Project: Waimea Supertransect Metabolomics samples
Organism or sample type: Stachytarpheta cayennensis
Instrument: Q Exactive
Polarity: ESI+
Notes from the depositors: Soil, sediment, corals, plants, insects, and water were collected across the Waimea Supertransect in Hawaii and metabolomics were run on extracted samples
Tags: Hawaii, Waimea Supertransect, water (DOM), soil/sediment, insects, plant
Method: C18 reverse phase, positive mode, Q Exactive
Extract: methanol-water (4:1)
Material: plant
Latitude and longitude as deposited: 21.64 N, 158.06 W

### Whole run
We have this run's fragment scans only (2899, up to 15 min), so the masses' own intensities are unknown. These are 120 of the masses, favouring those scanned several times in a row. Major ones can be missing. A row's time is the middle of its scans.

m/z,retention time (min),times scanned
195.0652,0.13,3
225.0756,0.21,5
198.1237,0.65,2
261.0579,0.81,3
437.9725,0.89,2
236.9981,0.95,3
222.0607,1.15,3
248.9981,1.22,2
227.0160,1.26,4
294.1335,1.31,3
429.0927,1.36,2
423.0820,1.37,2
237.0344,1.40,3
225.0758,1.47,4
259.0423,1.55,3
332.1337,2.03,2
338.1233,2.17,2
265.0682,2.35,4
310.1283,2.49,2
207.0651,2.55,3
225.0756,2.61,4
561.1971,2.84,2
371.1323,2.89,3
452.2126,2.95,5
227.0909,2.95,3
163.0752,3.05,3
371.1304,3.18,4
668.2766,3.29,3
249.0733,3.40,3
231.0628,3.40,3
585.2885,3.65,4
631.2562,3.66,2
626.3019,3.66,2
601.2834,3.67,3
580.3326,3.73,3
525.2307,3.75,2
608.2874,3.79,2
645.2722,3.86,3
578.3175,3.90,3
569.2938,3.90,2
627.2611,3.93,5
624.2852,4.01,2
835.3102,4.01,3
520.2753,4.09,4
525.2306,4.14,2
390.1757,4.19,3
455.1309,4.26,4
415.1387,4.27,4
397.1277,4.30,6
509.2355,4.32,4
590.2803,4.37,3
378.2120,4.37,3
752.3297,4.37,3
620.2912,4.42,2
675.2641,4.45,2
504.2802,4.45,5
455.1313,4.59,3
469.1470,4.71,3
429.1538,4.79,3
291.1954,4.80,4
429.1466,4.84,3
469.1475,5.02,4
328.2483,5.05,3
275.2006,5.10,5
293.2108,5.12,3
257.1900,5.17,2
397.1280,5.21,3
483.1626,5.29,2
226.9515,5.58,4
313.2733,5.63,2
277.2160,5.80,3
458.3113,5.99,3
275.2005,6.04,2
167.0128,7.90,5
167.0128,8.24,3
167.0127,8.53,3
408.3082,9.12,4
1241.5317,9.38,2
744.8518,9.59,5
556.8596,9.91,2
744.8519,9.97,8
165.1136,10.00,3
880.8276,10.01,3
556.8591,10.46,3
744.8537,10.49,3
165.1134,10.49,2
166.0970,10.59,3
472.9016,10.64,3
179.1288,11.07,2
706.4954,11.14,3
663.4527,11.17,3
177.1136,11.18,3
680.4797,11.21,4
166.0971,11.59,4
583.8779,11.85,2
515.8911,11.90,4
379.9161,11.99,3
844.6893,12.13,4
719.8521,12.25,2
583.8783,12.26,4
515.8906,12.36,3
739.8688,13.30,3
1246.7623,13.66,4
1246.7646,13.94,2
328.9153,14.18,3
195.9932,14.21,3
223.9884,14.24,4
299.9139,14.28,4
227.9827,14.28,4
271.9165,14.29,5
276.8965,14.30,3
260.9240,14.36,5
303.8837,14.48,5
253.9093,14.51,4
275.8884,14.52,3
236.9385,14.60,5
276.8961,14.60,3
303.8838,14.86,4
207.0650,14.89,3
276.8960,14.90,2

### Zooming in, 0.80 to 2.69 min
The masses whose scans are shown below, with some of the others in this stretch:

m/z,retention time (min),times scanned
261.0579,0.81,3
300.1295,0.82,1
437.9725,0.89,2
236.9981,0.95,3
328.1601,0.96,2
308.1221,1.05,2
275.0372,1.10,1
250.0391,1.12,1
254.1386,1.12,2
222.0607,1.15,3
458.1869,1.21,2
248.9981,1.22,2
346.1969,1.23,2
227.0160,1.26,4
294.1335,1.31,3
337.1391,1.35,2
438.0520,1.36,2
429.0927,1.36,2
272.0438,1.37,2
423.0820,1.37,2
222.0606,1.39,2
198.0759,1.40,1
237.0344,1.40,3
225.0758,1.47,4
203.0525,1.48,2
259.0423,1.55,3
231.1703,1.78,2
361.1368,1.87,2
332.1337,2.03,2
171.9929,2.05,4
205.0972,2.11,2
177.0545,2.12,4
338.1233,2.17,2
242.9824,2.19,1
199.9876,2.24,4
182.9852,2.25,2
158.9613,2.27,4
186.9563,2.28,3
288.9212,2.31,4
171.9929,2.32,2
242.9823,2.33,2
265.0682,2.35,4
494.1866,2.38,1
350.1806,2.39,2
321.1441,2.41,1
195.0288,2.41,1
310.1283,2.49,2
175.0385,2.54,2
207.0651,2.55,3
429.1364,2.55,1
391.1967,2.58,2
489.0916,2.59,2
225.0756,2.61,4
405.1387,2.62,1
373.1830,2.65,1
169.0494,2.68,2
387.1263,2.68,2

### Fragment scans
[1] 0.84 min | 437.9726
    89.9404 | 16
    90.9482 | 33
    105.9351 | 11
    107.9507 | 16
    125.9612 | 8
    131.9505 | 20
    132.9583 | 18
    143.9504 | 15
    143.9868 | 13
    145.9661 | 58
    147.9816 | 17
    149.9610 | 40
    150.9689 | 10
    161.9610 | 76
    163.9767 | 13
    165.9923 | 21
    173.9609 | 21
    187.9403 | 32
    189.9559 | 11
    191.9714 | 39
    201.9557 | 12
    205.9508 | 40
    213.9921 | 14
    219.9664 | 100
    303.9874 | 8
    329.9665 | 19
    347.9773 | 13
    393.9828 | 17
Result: Reads as inorganic or metal-containing ion.

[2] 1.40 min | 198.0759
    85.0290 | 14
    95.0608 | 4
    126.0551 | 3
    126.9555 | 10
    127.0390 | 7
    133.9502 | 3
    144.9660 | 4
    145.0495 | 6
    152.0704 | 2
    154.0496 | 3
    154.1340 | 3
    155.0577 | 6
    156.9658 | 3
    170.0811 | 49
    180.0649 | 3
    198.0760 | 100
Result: Tentative formulas, best first: C9H12NO4+, score 0.92. The first would be C9H11NO4 as [M+H]+. Under C9H12NO4+: peaks explained: 170.0811 C8H12NO3+, 154.0496 C7H8NO3+, 152.0704 C8H10NO2+, 145.0495 C6H9O4+, 127.0390 C6H7O3+, 126.0551 C6H8NO2+, 85.0290 C4H5O2+. Precursor loses CO to 170.0811.

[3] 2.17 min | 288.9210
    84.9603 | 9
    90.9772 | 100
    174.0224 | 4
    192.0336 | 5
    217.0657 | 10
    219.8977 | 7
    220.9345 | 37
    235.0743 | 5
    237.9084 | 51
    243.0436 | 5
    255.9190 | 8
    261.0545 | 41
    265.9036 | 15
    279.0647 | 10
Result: Reads as inorganic or metal-containing ion.

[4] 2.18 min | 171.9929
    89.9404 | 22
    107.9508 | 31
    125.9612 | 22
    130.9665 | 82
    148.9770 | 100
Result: Reads as inorganic or metal-containing ion.

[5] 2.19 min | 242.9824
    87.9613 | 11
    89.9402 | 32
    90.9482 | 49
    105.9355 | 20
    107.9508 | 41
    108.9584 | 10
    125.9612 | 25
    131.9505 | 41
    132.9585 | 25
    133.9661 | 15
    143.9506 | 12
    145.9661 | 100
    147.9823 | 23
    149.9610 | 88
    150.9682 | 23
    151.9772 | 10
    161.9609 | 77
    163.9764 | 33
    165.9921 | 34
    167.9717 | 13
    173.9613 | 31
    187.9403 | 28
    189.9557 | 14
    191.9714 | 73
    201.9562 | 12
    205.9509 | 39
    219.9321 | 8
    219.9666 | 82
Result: Reads as inorganic or metal-containing ion.

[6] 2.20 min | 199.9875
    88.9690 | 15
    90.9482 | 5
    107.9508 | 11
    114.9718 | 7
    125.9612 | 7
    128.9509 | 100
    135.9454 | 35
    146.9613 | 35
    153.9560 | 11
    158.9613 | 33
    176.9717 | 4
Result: Reads as inorganic or metal-containing ion.

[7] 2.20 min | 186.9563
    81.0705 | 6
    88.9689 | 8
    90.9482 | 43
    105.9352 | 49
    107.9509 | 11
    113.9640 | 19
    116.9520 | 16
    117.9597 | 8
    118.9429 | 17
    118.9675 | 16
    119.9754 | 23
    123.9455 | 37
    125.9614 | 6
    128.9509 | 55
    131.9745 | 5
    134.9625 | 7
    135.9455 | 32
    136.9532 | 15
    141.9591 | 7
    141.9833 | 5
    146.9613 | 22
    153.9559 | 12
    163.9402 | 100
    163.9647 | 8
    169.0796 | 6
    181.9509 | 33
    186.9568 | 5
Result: Reads as inorganic or metal-containing ion.

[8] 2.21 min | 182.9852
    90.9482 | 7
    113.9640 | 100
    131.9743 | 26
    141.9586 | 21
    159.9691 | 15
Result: Reads as inorganic or metal-containing ion.

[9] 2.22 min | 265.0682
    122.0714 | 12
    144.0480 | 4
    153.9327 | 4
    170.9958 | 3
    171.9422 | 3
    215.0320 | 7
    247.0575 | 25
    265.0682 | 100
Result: Ion C11H14NaO6+, likely [M+Na]+ of C11H14O6; structure open. Likely class: Prenol lipids.
Assigned peaks:
- 247.0575 = C11H12NaO5+ (H2O lost)
- 265.0682 = C11H14NaO6+ precursor

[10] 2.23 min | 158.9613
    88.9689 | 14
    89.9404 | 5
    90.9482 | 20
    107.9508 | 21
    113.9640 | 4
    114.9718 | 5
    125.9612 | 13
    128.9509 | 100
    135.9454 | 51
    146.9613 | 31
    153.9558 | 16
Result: Reads as salt cluster ion.

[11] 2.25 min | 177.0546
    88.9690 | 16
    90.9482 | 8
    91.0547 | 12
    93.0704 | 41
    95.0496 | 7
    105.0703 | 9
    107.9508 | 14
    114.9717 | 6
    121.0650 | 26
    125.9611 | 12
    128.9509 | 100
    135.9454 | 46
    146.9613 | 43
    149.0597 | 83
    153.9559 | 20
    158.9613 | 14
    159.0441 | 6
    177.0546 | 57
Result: Tentative composition C10H9O3+. Some main peaks are unassigned, so the spectrum may be mixed.

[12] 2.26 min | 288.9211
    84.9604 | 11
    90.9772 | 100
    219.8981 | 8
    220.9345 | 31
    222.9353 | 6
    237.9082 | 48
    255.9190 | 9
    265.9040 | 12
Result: Reads as inorganic or metal-containing ion.

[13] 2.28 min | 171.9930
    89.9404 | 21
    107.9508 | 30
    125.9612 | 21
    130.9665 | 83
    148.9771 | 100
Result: Reads as inorganic or metal-containing ion.

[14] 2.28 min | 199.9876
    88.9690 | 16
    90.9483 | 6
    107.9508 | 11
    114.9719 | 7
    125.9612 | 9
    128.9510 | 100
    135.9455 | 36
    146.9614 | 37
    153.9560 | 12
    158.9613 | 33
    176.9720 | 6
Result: Reads as inorganic or metal-containing ion.

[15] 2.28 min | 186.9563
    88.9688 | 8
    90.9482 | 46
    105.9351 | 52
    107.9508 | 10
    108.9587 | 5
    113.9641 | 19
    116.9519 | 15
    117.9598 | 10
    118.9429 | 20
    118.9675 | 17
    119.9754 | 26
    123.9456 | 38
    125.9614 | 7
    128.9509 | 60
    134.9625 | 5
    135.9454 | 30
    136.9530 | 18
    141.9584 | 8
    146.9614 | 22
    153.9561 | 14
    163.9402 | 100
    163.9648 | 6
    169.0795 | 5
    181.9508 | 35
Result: Reads as inorganic or metal-containing ion.

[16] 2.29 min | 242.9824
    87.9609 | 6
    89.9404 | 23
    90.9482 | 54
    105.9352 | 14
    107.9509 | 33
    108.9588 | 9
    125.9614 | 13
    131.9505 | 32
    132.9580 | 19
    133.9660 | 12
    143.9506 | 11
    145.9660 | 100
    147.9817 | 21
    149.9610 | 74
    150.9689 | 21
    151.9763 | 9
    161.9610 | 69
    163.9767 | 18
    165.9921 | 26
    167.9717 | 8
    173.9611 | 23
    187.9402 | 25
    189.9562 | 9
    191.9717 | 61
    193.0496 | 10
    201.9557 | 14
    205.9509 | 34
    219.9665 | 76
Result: Reads as inorganic or metal-containing ion.

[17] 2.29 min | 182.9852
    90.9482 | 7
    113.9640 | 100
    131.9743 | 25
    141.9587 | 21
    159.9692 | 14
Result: Reads as inorganic or metal-containing ion.

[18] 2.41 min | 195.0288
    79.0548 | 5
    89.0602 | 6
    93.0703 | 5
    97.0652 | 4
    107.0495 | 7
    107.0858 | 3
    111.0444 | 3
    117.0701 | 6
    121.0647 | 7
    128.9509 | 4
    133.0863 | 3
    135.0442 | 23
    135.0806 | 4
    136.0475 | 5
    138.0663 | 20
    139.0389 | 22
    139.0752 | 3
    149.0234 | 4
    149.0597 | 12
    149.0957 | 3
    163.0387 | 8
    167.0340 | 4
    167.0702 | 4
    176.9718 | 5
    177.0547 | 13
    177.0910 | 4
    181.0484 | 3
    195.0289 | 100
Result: Ion formula C9H7O5+; adduct and structure open.

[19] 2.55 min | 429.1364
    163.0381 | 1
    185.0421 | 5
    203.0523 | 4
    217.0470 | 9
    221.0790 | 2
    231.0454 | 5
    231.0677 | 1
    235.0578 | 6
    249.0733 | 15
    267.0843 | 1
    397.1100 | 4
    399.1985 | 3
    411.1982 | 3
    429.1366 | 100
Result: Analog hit: Theviridoside | COC(=O)C1=COC(OC2OC(CO)C(O)C(O)C2O)C2C(CO)=CCC12O | [M+Na]+ | delta +2.0157 | +H2. That gives C17H26O11 ([M+Na]+). The scaffold is a hypothesis.
Assigned peaks:
- 185.0421 = C6H10NaO5+
- 203.0523 = C6H12NaO6+
- 217.0470 = C10H10NaO4+
- 221.0790 = C10H14NaO4+
- 235.0578 = C10H12NaO5+
- 249.0733 = C11H14NaO5+
- 267.0843 = C11H16NaO6+
- 429.1366 = C17H26NaO11+ precursor

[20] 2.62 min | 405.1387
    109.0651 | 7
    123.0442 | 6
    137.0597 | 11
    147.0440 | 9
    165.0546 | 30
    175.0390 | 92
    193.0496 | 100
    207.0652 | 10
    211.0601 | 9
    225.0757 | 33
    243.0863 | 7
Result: Ion C17H25O11+, likely [M+H]+ of C17H24O11; structure open. Likely class: Prenol lipids.
Assigned peaks:
- 109.0651 = C7H9O+
- 123.0442 = C7H7O2+
- 137.0597 = C8H9O2+
- 147.0440 = C9H7O2+
- 165.0546 = C9H9O3+
- 175.0390 = C10H7O3+
- 193.0496 = C10H9O4+
- 207.0652 = C11H11O4+
- 211.0601 = C10H11O5+
- 225.0757 = C11H13O5+
- 243.0863 = C11H15O6+
Ranked candidates for C17H24O11 [M+H]+:
- 0.09 COC(=O)C1=COC(OC2OC(CO)C(O)C(O)C2O)C2C1C(=O)CC2(C)O (in silico)
- 0.07 5,9-epi-7,8-didehydropenstemoside, COC(=O)C1=COC(OC2OC(CO)C(O)C(O)C2O)C2C(C)=CC(O)C12O
- 0.07 Feretoside, COC(=O)C1=COC(OC2OC(CO)C(O)C(O)C2O)C2C(CO)=CC(O)C12
- 0.04 COC(=O)C1=COC(OC2OC(CO)C(O)C(O)C2O)C2C1=CC(O)C2(C)O
- 0.03 COC(=O)C1=COC(OC2OC(CO)C(O)C(O)C2O)C2C1(O)CC1OC12C
- 0.70 other

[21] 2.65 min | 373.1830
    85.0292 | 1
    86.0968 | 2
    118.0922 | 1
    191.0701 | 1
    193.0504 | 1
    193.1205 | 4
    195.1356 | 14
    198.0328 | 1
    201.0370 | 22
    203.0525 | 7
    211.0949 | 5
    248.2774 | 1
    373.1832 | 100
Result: Ion C16H30NaO8+, likely [M+Na]+ of C16H30O8; structure open. Likely class: Fatty Acyls.
Assigned peaks:
- 85.0292 = C4H5O2+
- 191.0701 = C11H11O3+
- 193.0504 = C10H9O4+
- 193.1205 = C10H18NaO2+
- 195.1356 = C10H20NaO2+
- 201.0370 = C6H10NaO6+
- 203.0525 = C6H12NaO6+
- 211.0949 = C9H16NaO4+
- 373.1832 = C16H30NaO8+ precursor

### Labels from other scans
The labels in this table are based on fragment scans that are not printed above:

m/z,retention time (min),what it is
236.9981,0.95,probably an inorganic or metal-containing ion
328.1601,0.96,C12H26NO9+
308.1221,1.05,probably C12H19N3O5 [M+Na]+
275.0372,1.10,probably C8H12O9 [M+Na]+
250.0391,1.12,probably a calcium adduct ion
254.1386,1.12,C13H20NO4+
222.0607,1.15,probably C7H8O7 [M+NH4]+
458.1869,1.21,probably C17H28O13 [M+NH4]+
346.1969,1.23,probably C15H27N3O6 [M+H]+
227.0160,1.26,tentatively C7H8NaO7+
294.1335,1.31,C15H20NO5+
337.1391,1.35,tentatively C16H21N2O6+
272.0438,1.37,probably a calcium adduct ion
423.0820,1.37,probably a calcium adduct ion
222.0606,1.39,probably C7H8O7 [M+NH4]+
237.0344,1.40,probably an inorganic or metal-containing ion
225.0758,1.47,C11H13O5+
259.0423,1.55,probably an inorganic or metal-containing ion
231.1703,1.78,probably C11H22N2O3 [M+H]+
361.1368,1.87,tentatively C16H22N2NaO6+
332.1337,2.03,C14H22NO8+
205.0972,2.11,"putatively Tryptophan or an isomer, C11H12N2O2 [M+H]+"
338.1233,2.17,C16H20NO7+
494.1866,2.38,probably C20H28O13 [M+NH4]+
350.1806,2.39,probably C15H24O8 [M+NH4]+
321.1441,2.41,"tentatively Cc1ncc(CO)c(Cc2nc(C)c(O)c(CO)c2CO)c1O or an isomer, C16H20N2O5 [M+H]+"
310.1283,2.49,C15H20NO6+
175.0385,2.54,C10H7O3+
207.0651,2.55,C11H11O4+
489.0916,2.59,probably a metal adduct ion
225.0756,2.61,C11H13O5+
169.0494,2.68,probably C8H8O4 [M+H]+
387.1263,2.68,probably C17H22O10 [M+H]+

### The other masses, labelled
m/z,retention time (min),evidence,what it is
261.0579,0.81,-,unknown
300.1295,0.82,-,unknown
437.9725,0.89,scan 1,probably an inorganic or metal-containing ion
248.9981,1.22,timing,probably [M+2Na-H]+ of the molecule that gives 222.0607 (C7H8O7)
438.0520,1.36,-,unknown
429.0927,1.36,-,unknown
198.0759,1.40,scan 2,unknown
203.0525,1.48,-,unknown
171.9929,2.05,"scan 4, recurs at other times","probably an inorganic or metal-containing ion (perhaps background, or a peak's tail)"
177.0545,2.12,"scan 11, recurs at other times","tentatively C10H9O3+ (the spectrum may be mixed) (perhaps background, or a peak's tail)"
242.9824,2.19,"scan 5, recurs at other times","probably an inorganic or metal-containing ion (perhaps background, or a peak's tail)"
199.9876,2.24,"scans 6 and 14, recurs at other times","probably an inorganic or metal-containing ion (perhaps background, or a peak's tail)"
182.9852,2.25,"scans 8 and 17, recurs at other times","probably an inorganic or metal-containing ion (perhaps background, or a peak's tail)"
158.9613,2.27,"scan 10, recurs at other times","probably a salt cluster ion (perhaps background, or a peak's tail)"
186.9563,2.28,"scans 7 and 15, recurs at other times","probably an inorganic or metal-containing ion (perhaps background, or a peak's tail)"
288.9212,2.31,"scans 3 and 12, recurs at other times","probably an inorganic or metal-containing ion (perhaps background, or a peak's tail)"
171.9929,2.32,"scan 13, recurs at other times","probably an inorganic or metal-containing ion (perhaps background, or a peak's tail)"
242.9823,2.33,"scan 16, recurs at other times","probably an inorganic or metal-containing ion (perhaps background, or a peak's tail)"
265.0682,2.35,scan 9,probably C11H14O6 [M+Na]+
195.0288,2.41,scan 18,probably C9H7O5+
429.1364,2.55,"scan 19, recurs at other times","probably C17H26O11 [M+Na]+ (perhaps background, or a peak's tail)"
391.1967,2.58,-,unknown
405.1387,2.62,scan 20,probably C17H24O11 [M+H]+
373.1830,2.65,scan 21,probably C16H30O8 [M+Na]+

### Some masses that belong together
- At 1.15 min, 2 masses probably come from one molecule, C7H8O7: 222.0607 [M+NH4]+ and 248.9981 [M+2Na-H]+.